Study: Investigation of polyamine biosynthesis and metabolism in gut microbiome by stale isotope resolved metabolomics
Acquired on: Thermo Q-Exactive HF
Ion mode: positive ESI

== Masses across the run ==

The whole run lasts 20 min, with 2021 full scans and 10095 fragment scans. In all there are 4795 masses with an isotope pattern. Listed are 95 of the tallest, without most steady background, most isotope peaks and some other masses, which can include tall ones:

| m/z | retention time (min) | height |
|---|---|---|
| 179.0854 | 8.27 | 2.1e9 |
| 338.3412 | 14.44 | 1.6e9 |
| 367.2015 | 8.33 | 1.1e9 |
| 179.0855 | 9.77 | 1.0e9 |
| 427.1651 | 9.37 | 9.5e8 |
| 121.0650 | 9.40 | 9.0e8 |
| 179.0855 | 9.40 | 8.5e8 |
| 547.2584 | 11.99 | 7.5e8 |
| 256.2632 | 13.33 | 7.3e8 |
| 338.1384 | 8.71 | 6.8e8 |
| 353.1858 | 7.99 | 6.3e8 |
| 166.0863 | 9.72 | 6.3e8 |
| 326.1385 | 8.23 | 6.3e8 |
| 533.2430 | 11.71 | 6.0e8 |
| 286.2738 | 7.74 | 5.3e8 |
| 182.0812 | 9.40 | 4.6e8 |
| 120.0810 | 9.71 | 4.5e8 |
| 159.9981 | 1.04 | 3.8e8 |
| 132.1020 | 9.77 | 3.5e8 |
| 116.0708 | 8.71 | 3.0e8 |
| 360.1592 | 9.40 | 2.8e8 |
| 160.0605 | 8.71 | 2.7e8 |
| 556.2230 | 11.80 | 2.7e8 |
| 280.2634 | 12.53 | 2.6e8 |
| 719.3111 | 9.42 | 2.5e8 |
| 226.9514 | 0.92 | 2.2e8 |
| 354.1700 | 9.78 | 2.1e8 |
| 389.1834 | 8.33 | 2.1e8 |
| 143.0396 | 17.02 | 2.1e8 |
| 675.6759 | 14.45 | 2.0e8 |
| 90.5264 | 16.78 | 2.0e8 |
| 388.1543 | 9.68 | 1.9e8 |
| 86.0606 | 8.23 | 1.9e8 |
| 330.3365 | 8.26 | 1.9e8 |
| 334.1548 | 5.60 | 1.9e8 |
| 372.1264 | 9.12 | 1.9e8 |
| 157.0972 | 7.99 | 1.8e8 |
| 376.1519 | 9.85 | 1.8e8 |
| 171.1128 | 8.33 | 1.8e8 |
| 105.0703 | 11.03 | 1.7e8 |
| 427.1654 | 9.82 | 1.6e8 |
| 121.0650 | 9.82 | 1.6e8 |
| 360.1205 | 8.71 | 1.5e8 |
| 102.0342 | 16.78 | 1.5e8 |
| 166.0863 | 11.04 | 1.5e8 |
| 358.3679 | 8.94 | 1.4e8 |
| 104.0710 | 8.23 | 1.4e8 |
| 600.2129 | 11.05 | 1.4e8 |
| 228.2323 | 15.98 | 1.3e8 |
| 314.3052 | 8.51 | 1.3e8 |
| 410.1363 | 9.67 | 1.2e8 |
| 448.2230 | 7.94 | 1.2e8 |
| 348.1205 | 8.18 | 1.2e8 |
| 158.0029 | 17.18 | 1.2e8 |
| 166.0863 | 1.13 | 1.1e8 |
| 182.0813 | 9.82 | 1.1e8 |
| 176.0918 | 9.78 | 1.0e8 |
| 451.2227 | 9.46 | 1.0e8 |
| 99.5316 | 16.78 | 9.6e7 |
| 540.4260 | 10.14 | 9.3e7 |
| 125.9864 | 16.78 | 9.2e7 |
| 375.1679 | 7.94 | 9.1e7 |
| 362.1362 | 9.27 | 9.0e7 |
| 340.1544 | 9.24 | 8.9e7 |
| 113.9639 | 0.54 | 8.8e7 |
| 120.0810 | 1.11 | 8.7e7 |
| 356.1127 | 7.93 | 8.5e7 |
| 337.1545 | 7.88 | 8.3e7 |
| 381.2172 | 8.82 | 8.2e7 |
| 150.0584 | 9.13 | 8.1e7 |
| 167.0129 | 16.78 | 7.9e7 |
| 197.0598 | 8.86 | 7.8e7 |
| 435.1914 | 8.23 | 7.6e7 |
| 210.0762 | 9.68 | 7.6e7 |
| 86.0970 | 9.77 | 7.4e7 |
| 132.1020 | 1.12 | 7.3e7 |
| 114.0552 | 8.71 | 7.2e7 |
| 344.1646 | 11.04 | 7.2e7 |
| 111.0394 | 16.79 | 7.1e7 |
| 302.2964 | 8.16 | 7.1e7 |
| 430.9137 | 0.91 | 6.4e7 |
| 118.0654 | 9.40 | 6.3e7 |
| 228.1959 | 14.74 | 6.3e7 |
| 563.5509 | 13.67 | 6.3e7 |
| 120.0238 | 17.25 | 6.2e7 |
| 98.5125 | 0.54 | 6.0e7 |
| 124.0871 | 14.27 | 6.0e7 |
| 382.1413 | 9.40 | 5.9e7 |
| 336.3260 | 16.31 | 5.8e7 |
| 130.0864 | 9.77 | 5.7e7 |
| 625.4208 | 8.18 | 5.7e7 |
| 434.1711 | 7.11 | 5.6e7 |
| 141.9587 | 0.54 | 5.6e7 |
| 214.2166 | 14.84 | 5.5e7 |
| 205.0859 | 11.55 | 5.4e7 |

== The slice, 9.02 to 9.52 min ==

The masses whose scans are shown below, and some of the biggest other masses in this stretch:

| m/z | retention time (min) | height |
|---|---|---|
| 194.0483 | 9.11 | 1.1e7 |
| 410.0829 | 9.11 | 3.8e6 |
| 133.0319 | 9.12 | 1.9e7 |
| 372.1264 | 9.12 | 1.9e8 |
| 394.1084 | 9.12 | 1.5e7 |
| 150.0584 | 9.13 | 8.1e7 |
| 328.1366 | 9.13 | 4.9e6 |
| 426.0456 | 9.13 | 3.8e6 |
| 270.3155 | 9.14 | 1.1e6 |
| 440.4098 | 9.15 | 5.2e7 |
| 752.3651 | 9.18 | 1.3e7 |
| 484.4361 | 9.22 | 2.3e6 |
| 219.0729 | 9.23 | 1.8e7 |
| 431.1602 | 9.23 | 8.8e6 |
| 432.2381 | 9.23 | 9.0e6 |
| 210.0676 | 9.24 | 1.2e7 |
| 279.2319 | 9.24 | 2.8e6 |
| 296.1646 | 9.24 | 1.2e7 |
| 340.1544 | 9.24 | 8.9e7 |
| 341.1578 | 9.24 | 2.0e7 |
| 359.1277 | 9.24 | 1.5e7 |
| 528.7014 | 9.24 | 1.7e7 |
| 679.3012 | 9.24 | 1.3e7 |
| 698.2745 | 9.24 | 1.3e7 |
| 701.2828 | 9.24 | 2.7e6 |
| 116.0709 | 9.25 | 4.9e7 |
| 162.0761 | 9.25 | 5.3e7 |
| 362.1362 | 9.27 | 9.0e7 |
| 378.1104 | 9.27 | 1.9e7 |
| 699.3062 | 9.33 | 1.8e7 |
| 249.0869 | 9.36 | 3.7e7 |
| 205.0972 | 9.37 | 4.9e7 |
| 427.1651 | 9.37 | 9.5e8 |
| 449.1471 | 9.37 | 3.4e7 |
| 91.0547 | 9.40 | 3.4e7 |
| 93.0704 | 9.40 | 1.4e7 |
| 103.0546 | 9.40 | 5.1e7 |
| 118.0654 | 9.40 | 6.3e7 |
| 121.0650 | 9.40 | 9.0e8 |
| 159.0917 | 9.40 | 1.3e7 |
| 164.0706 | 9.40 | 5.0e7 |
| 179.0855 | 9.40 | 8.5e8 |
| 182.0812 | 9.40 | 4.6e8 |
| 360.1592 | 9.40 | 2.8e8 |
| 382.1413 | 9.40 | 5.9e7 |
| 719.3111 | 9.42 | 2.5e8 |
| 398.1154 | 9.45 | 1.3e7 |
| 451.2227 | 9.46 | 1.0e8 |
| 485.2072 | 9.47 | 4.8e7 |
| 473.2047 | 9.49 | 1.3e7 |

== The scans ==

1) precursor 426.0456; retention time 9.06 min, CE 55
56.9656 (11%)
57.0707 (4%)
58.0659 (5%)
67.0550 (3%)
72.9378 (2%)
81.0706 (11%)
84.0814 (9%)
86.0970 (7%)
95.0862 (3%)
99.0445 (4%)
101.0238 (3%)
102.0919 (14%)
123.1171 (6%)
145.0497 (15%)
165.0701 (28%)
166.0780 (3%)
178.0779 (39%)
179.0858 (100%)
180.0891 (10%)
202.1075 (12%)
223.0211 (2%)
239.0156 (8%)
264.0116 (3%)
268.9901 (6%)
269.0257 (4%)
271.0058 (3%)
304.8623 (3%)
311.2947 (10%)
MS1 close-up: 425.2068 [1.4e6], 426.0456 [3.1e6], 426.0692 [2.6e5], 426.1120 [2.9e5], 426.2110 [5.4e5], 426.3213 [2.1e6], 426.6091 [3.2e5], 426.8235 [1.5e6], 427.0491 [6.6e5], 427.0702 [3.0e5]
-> By mass alone: 123.1171 C9H15+, 102.0919 C5H12NO+, 86.0970 C5H12N+, 84.0814 C5H10N+, 81.0706 C6H9+. No formula scored well. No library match. The spectrum may be mixed.

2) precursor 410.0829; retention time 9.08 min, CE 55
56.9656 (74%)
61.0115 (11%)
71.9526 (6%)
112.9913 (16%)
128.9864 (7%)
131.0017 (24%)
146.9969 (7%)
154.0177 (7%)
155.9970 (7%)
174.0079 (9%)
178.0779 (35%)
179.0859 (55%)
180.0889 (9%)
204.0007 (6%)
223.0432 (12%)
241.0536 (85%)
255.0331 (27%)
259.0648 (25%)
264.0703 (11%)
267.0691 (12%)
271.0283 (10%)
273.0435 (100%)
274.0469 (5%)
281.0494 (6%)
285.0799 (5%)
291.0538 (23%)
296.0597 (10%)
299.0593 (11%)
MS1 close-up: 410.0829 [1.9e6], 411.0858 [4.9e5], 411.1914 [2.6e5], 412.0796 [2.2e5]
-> Composition C20H21KNO4S+; not identified further. Another ion of the same compound would help confirm this.
Fragment ions:
267.0691: C13H15O4S+
264.0703: C13H14NO3S+
241.0536: C11H13O4S+
223.0432: C11H11O3S+
179.0859: C14H11+
178.0779: C14H10+•
154.0177: C3H8NO4S+
112.9913: CH5O4S+
61.0115: C2H5S+

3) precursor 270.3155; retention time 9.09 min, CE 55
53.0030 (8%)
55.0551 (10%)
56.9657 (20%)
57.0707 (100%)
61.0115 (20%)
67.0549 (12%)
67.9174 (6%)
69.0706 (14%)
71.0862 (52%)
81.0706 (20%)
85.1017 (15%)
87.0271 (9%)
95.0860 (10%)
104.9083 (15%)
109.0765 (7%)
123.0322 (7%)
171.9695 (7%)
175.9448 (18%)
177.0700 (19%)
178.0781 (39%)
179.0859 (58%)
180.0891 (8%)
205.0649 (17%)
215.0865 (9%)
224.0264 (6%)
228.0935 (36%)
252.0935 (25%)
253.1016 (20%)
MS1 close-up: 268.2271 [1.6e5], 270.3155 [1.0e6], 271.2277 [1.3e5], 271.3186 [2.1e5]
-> C18H40N+; most likely C18H36 as [M+NH4]+. No structure assigned. Some main peaks are unassigned, so the spectrum may be mixed.

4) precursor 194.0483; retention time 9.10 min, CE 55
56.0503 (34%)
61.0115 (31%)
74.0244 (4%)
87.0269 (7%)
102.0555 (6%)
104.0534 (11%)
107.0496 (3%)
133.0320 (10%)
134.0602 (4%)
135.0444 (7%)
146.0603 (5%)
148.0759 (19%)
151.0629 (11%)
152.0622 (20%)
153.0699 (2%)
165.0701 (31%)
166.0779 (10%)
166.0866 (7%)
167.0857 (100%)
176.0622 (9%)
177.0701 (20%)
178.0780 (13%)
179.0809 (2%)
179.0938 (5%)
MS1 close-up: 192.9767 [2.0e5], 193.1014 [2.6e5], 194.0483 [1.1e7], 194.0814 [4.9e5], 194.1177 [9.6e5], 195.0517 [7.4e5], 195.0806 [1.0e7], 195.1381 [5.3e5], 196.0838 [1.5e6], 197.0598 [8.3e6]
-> C6H12NO4S+; most likely C6H11NO4S as [M+H]+. No structure assigned. Some main peaks are unassigned, so the spectrum may be mixed.

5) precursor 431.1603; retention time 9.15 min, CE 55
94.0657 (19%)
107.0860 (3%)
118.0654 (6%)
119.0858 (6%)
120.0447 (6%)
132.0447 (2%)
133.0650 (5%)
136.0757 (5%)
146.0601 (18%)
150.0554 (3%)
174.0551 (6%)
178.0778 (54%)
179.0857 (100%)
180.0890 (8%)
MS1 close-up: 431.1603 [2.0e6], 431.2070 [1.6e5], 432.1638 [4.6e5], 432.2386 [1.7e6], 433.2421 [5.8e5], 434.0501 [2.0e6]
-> Ion formula probably C25H23N2O5+.
Fragment ions:
179.0857: C14H11+
178.0778: C14H10+•
174.0551: C10H8NO2+
146.0601: C9H8NO+
136.0757: C8H10NO+
133.0650: C9H9O+
120.0447: C7H6NO+
119.0858: C9H11+
118.0654: C8H8N+
94.0657: C6H8N+

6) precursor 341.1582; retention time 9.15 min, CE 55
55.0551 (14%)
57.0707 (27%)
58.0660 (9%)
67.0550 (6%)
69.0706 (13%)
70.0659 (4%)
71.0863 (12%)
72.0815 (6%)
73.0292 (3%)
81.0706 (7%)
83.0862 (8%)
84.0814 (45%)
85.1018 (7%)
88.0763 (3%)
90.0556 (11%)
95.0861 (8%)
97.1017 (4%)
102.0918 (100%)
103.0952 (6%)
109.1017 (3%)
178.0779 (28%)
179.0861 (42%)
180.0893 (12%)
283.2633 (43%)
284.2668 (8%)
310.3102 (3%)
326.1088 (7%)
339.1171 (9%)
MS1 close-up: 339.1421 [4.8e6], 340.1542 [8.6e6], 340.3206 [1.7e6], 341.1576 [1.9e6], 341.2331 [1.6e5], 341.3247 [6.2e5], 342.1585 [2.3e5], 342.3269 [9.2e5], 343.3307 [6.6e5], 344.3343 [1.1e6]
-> Composition C20H22NO4+; not identified further. The selected precursor is its M+1 isotope peak.

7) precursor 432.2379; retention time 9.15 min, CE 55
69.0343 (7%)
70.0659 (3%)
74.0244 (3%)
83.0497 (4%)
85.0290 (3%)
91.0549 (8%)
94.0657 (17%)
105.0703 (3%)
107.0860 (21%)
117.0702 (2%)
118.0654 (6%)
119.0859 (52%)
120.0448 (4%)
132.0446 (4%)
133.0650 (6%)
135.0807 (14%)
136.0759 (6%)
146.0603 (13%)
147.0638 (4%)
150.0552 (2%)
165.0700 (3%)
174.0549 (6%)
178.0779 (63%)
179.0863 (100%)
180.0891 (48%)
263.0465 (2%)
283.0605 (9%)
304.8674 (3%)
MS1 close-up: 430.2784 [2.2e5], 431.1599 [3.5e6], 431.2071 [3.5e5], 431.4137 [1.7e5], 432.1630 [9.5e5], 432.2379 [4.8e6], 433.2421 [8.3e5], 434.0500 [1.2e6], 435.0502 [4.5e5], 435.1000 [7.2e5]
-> Ion formula probably C24H34NO6+.
Fragment ions:
179.0863: C14H11+
178.0779: C14H10+•
174.0549: C10H8NO2+
135.0807: C9H11O+
133.0650: C9H9O+
119.0859: C9H11+
107.0860: C8H11+
91.0549: C7H7+
69.0343: C4H5O+

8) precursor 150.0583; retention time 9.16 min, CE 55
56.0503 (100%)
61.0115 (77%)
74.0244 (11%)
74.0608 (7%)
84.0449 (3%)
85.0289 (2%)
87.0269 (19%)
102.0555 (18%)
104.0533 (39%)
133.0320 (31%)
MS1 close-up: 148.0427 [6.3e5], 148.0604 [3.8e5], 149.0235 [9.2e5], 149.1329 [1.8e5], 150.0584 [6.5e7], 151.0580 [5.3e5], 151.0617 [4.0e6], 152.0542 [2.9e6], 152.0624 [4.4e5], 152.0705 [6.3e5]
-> [M+H]+ of C5H11NO2S, probably Methionine, CSCCC(N)C(=O)O. Class: Carboxylic acids and derivatives.
Ranked candidates for C5H11NO2S [M+H]+:
Methionine, CSCCC(N)C(=O)O (0.74)
something else (0.26)
Fragment ions:
133.0320: C5H9O2S+ loss of NH3
104.0533: C4H10NS+ loss of CH2O2
102.0555: C4H8NO2+ loss of CH4S
87.0269: C4H7S+ loss of CH5NO2
74.0608: C3H8NO+ loss of C2H4OS
74.0244: C2H4NO2+ loss of C3H8S
61.0115: C2H5S+ loss of C3H7NO2
56.0503: C3H6N+ loss of C2H6O2S

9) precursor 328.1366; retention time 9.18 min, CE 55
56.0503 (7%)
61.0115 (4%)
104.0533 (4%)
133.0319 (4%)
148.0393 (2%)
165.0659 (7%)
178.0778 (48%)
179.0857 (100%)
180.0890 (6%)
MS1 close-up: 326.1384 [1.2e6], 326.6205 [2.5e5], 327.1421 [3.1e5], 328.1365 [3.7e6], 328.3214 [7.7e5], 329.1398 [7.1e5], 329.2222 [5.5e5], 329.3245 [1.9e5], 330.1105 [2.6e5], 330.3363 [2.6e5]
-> Ion formula probably C19H20NO4+. The selected precursor is its M+2 isotope peak.

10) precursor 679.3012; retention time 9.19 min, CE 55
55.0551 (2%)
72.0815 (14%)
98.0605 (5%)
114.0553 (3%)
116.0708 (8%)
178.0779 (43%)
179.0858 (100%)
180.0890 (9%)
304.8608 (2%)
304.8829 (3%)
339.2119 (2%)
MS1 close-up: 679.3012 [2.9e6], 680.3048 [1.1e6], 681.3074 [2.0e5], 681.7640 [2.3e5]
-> C40H43N2O8+; most likely C20H21NO4 as [2M+H]+. No structure assigned. Class: Fluorenes. Another ion of the same compound would help confirm this.
Fragment ions:
179.0858: C14H11+
178.0779: C14H10+•
116.0708: C5H10NO2+
98.0605: C5H8NO+
72.0815: C4H10N+

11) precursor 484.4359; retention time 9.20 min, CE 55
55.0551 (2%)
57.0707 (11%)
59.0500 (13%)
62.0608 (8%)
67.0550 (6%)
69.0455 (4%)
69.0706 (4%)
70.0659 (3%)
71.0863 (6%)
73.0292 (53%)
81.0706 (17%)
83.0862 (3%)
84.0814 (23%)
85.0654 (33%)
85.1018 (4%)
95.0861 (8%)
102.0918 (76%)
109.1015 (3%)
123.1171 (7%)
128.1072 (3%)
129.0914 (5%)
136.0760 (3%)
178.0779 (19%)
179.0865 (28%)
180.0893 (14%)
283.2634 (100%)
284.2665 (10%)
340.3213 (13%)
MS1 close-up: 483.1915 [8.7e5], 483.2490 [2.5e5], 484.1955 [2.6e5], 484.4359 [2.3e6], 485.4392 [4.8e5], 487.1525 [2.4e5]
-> By mass alone: 123.1171 C9H15+, 102.0918 C5H12NO+, 95.0861 C7H11+, 85.0654 C5H9O+, 84.0814 C5H10N+, 81.0706 C6H9+, 73.0292 C3H5O2+, 71.0863 C5H11+. Commonly read as 84.0814 (lysine or pipecolate immonium), though other structures fit. No formula scored well. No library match.

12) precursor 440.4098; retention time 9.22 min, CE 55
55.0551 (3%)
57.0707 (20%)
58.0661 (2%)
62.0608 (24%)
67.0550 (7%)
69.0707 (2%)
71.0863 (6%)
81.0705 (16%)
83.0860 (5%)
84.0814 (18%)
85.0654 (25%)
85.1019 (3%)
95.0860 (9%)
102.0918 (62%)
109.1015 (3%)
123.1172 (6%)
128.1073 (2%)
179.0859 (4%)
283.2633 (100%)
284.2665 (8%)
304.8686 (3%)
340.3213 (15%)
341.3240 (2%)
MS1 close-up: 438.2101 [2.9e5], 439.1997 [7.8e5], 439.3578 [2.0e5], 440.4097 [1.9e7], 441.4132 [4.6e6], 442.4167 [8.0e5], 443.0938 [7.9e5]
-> C27H54NO3+; most likely C27H53NO3 as [M+H]+. No structure assigned.
Ranked candidates for C27H53NO3 [M+H]+:
CCCCCCCCCCCCCCCC(=O)OCCN1C(C)(C)CC(O)CC1(C)C (in silico) (0.20)
something else (0.80)
Fragment ions:
123.1172: C9H15+
102.0918: C5H12NO+
95.0860: C7H11+
85.0654: C5H9O+
84.0814: C5H10N+
83.0860: C6H11+
81.0705: C6H9+
71.0863: C5H11+
67.0550: C5H7+
62.0608: C2H8NO+
57.0707: C4H9+

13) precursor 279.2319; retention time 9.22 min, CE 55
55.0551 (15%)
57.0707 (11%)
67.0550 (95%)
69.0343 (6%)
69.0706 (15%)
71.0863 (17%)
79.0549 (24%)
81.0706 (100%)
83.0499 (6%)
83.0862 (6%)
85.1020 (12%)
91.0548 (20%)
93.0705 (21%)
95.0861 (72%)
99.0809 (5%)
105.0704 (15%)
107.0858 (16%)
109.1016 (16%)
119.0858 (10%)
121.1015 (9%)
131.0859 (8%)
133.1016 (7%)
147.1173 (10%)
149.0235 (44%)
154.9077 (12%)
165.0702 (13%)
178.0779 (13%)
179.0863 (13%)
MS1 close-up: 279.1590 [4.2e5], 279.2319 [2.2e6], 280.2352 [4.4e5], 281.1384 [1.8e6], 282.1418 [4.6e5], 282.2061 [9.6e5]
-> Tentatively the lipid FA 18:2;O (C18H32O3, [M+H-H2O]+).
Fragment ions:
147.1173: C11H15+
133.1016: C10H13+
131.0859: C10H11+
121.1015: C9H13+
119.0858: C9H11+
109.1016: C8H13+
107.0858: C8H11+
105.0704: C8H9+
99.0809: C6H11O+
95.0861: C7H11+
93.0705: C7H9+
91.0548: C7H7+
85.1020: C6H13+
83.0862: C6H11+
83.0499: C5H7O+
81.0706: C6H9+
79.0549: C6H7+
71.0863: C5H11+
69.0706: C5H9+
69.0343: C4H5O+
67.0550: C5H7+
57.0707: C4H9+
55.0551: C4H7+

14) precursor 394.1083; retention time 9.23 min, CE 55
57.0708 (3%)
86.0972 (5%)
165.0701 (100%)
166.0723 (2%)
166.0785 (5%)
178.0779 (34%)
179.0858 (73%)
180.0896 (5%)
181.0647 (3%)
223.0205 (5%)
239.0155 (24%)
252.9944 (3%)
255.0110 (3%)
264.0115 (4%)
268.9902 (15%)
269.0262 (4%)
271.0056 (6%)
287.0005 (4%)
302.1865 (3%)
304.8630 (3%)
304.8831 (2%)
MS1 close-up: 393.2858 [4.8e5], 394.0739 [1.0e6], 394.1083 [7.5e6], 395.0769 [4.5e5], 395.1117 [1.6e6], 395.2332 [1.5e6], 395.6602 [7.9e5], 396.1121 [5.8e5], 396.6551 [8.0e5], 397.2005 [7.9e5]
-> Comes out with scan 2, and together they fit one molecule, C20H21NO4S, as [M+K]+ there and [M+Na]+ here. Tentatively CSCCC(NC(=O)OCC1c2ccccc2-c2ccccc21)C(=O)O (C20H21NO4S, [M+Na]+). Another ion of the same compound would help confirm this.
Fragment ions:
271.0056: C12H8NaO4S+
239.0155: C12H8NaO2S+
223.0205: C12H8NaOS+
179.0858: C14H11+
178.0779: C14H10+•
165.0701: C13H9+
86.0972: C5H12N+

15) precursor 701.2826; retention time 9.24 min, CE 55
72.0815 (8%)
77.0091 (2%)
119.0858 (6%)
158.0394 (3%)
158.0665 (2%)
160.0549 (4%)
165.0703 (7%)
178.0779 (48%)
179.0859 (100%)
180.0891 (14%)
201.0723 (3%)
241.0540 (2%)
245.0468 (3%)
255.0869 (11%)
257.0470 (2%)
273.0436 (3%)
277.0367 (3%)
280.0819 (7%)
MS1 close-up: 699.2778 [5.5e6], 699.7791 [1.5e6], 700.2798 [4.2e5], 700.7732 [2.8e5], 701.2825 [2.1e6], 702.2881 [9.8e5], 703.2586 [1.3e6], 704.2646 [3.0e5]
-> Comes out with scan 10, and the two masses fit one molecule, C20H21NO4, as [2M+H]+ there and [2M+Na]+ here. From this scan alone: By mass alone: 119.0858 C9H11+, 72.0815 C4H10N+. No formula scored well. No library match.

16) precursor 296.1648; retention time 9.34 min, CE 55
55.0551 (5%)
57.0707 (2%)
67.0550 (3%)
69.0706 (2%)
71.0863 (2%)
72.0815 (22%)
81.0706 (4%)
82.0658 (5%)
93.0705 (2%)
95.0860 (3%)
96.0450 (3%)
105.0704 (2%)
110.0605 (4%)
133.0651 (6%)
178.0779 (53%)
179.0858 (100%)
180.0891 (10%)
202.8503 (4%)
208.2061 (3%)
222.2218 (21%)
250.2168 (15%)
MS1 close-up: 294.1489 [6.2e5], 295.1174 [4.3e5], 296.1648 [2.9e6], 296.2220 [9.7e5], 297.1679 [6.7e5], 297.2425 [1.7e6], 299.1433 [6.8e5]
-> C19H22NO2+; most likely C19H21NO2 as [M+H]+. No structure assigned. Class: Fluorenes.
Ranked candidates for C19H21NO2 [M+H]+:
NCCCCC(=O)OCC1c2ccccc2-c2ccccc21 (in silico) (0.15)
something else (0.85)
Fragment ions:
179.0858: C14H11+
178.0779: C14H10+•
133.0651: C9H9O+
82.0658: C5H8N+
72.0815: C4H10N+
55.0551: C4H7+

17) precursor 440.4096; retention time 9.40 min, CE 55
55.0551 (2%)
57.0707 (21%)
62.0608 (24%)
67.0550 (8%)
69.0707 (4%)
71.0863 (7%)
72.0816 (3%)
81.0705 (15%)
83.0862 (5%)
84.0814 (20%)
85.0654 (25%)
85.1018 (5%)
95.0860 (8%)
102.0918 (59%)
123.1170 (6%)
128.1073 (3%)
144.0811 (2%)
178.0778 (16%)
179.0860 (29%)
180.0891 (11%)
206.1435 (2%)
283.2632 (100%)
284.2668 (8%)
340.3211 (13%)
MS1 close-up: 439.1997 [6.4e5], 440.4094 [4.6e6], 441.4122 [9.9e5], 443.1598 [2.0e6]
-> C27H54NO3+; most likely C27H53NO3 as [M+H]+. No structure assigned.

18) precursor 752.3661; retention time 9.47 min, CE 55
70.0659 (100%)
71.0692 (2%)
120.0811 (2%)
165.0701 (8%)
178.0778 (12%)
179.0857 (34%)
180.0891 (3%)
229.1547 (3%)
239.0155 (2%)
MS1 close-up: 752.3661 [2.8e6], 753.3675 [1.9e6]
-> Ion formula probably C42H50N5O8+. Another ion of the same compound would help confirm this.
Fragment ions:
179.0857: C14H11+
178.0778: C14H10+•
165.0701: C13H9+
70.0659: C4H8N+

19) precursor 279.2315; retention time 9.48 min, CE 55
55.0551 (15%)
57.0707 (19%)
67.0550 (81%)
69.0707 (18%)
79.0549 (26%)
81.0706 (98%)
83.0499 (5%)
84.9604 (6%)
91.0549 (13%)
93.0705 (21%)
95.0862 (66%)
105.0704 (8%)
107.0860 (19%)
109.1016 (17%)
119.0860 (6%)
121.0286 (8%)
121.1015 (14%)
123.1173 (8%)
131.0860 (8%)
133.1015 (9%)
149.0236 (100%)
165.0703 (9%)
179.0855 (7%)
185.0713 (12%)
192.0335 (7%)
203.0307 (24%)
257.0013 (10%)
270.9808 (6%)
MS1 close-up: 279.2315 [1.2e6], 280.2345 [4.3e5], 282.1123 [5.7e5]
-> Composition C18H31O2+; not identified further.
Fragment ions:
133.1015: C10H13+
131.0860: C10H11+
123.1173: C9H15+
121.1015: C9H13+
119.0860: C9H11+
109.1016: C8H13+
107.0860: C8H11+
105.0704: C8H9+
95.0862: C7H11+
93.0705: C7H9+
91.0549: C7H7+
83.0499: C5H7O+
81.0706: C6H9+
79.0549: C6H7+
69.0707: C5H9+
67.0550: C5H7+
57.0707: C4H9+
55.0551: C4H7+

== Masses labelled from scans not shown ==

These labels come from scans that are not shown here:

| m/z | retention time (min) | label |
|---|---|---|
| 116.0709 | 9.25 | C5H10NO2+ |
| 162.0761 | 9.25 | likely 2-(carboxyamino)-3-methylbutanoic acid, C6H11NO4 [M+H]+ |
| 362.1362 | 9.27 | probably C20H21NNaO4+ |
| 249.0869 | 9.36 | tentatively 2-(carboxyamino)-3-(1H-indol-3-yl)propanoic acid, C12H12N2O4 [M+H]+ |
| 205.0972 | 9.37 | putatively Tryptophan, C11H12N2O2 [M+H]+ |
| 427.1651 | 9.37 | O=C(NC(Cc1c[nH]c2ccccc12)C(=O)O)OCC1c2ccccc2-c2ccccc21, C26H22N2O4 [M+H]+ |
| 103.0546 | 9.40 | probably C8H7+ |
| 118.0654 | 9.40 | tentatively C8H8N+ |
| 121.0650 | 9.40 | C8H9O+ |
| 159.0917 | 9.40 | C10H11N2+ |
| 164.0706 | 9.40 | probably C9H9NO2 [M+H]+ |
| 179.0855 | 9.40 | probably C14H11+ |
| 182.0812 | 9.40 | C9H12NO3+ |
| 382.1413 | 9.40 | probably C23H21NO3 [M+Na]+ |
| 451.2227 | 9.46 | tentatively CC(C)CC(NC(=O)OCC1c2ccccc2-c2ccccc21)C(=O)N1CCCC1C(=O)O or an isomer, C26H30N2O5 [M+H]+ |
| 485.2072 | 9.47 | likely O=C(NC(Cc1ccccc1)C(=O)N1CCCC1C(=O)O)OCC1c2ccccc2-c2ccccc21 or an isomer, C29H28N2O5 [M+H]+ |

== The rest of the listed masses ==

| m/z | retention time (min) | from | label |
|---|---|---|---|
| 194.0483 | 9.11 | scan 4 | probably C6H11NO4S [M+H]+ (the spectrum may be mixed) |
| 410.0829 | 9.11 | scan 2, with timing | probably [M+K]+ of the molecule that gives 394.1084 (tentatively CSCCC(NC(=O)OCC1c2ccccc2-c2ccccc21)C(=O)O) |
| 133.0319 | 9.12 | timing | probably [M+H-NH3]+ of the molecule that gives 150.0584 (likely Methionine) |
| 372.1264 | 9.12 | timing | probably [M+H]+ of the molecule that gives 394.1084 (tentatively CSCCC(NC(=O)OCC1c2ccccc2-c2ccccc21)C(=O)O) |
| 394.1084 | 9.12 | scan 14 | tentatively CSCCC(NC(=O)OCC1c2ccccc2-c2ccccc21)C(=O)O, C20H21NO4S [M+Na]+ |
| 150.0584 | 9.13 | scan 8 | likely Methionine, C5H11NO2S [M+H]+ |
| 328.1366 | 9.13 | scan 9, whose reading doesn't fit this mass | not assigned |
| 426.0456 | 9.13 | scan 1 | not assigned |
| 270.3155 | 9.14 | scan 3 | probably C18H36 [M+NH4]+ (the spectrum may be mixed) |
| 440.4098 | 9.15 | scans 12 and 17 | probably C27H53NO3 [M+H]+ |
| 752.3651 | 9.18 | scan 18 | tentatively C42H50N5O8+ |
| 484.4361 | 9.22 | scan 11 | not assigned |
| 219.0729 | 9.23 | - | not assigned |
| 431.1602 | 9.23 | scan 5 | tentatively C25H23N2O5+ |
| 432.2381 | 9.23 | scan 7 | tentatively C24H34NO6+ |
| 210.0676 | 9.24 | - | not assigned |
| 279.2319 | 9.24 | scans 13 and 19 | tentatively FA 18:2;O, C18H32O3 [M+H-H2O]+ |
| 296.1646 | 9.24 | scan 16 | probably C19H21NO2 [M+H]+ |
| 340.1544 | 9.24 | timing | probably [M+H]+ of the molecule that gives 679.3012 (C20H21NO4) |
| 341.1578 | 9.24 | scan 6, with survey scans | probably an isotope peak of 340.1544 |
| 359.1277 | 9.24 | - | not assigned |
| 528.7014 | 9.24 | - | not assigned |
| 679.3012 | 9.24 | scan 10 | probably C20H21NO4 [2M+H]+ |
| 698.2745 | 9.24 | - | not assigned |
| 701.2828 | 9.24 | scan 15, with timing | probably [2M+Na]+ of the molecule that gives 679.3012 (C20H21NO4) |
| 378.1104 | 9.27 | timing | probably [M+K]+ of the molecule that gives 362.1362 (C20H21NO4) |
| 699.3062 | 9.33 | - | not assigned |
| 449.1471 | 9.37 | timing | probably [M+Na]+ of the molecule that gives 427.1651 (C26H22N2O4) |
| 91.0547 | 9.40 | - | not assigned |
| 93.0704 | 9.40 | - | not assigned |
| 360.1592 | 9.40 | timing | probably [M+H]+ of the molecule that gives 382.1413 (C23H21NO3) |
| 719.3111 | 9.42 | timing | probably [2M+H]+ of the molecule that gives 382.1413 (C23H21NO3) |
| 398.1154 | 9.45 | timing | probably [M+K]+ of the molecule that gives 382.1413 (C23H21NO3) |
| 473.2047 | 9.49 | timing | probably [M+Na]+ of the molecule that gives 451.2227 (C26H30N2O5) |

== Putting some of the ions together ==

- At 9.12 min, 3 masses probably come from one molecule, tentatively CSCCC(NC(=O)OCC1c2ccccc2-c2ccccc21)C(=O)O (C20H21NO4S): 394.1084 [M+Na]+, 372.1264 [M+H]+ and 410.0829 [M+K]+.
- At 9.13 min, 2 masses probably come from one molecule, likely Methionine (C5H11NO2S): 150.0584 [M+H]+ and 133.0319 [M+H-NH3]+.
- At 9.24 min, 3 masses probably come from one molecule, C20H21NO4: 679.3012 [2M+H]+, 340.1544 [M+H]+ and 701.2828 [2M+Na]+.
- At 9.27 min, 2 masses probably come from one molecule, C20H21NO4: 362.1362 [M+Na]+ and 378.1104 [M+K]+.
- At 9.37 min, 2 masses probably come from one molecule, O=C(NC(Cc1c[nH]c2ccccc12)C(=O)O)OCC1c2ccccc2-c2ccccc21 (C26H22N2O4): 427.1651 [M+H]+ and 449.1471 [M+Na]+.
- At 9.40 min, 4 masses probably come from one molecule, C23H21NO3: 382.1413 [M+Na]+, 360.1592 [M+H]+, 398.1154 [M+K]+ and 719.3111 [2M+H]+.
- At 9.46 min, 2 masses probably come from one molecule, tentatively CC(C)CC(NC(=O)OCC1c2ccccc2-c2ccccc21)C(=O)N1CCCC1C(=O)O or an isomer (C26H30N2O5): 451.2227 [M+H]+ and 473.2047 [M+Na]+.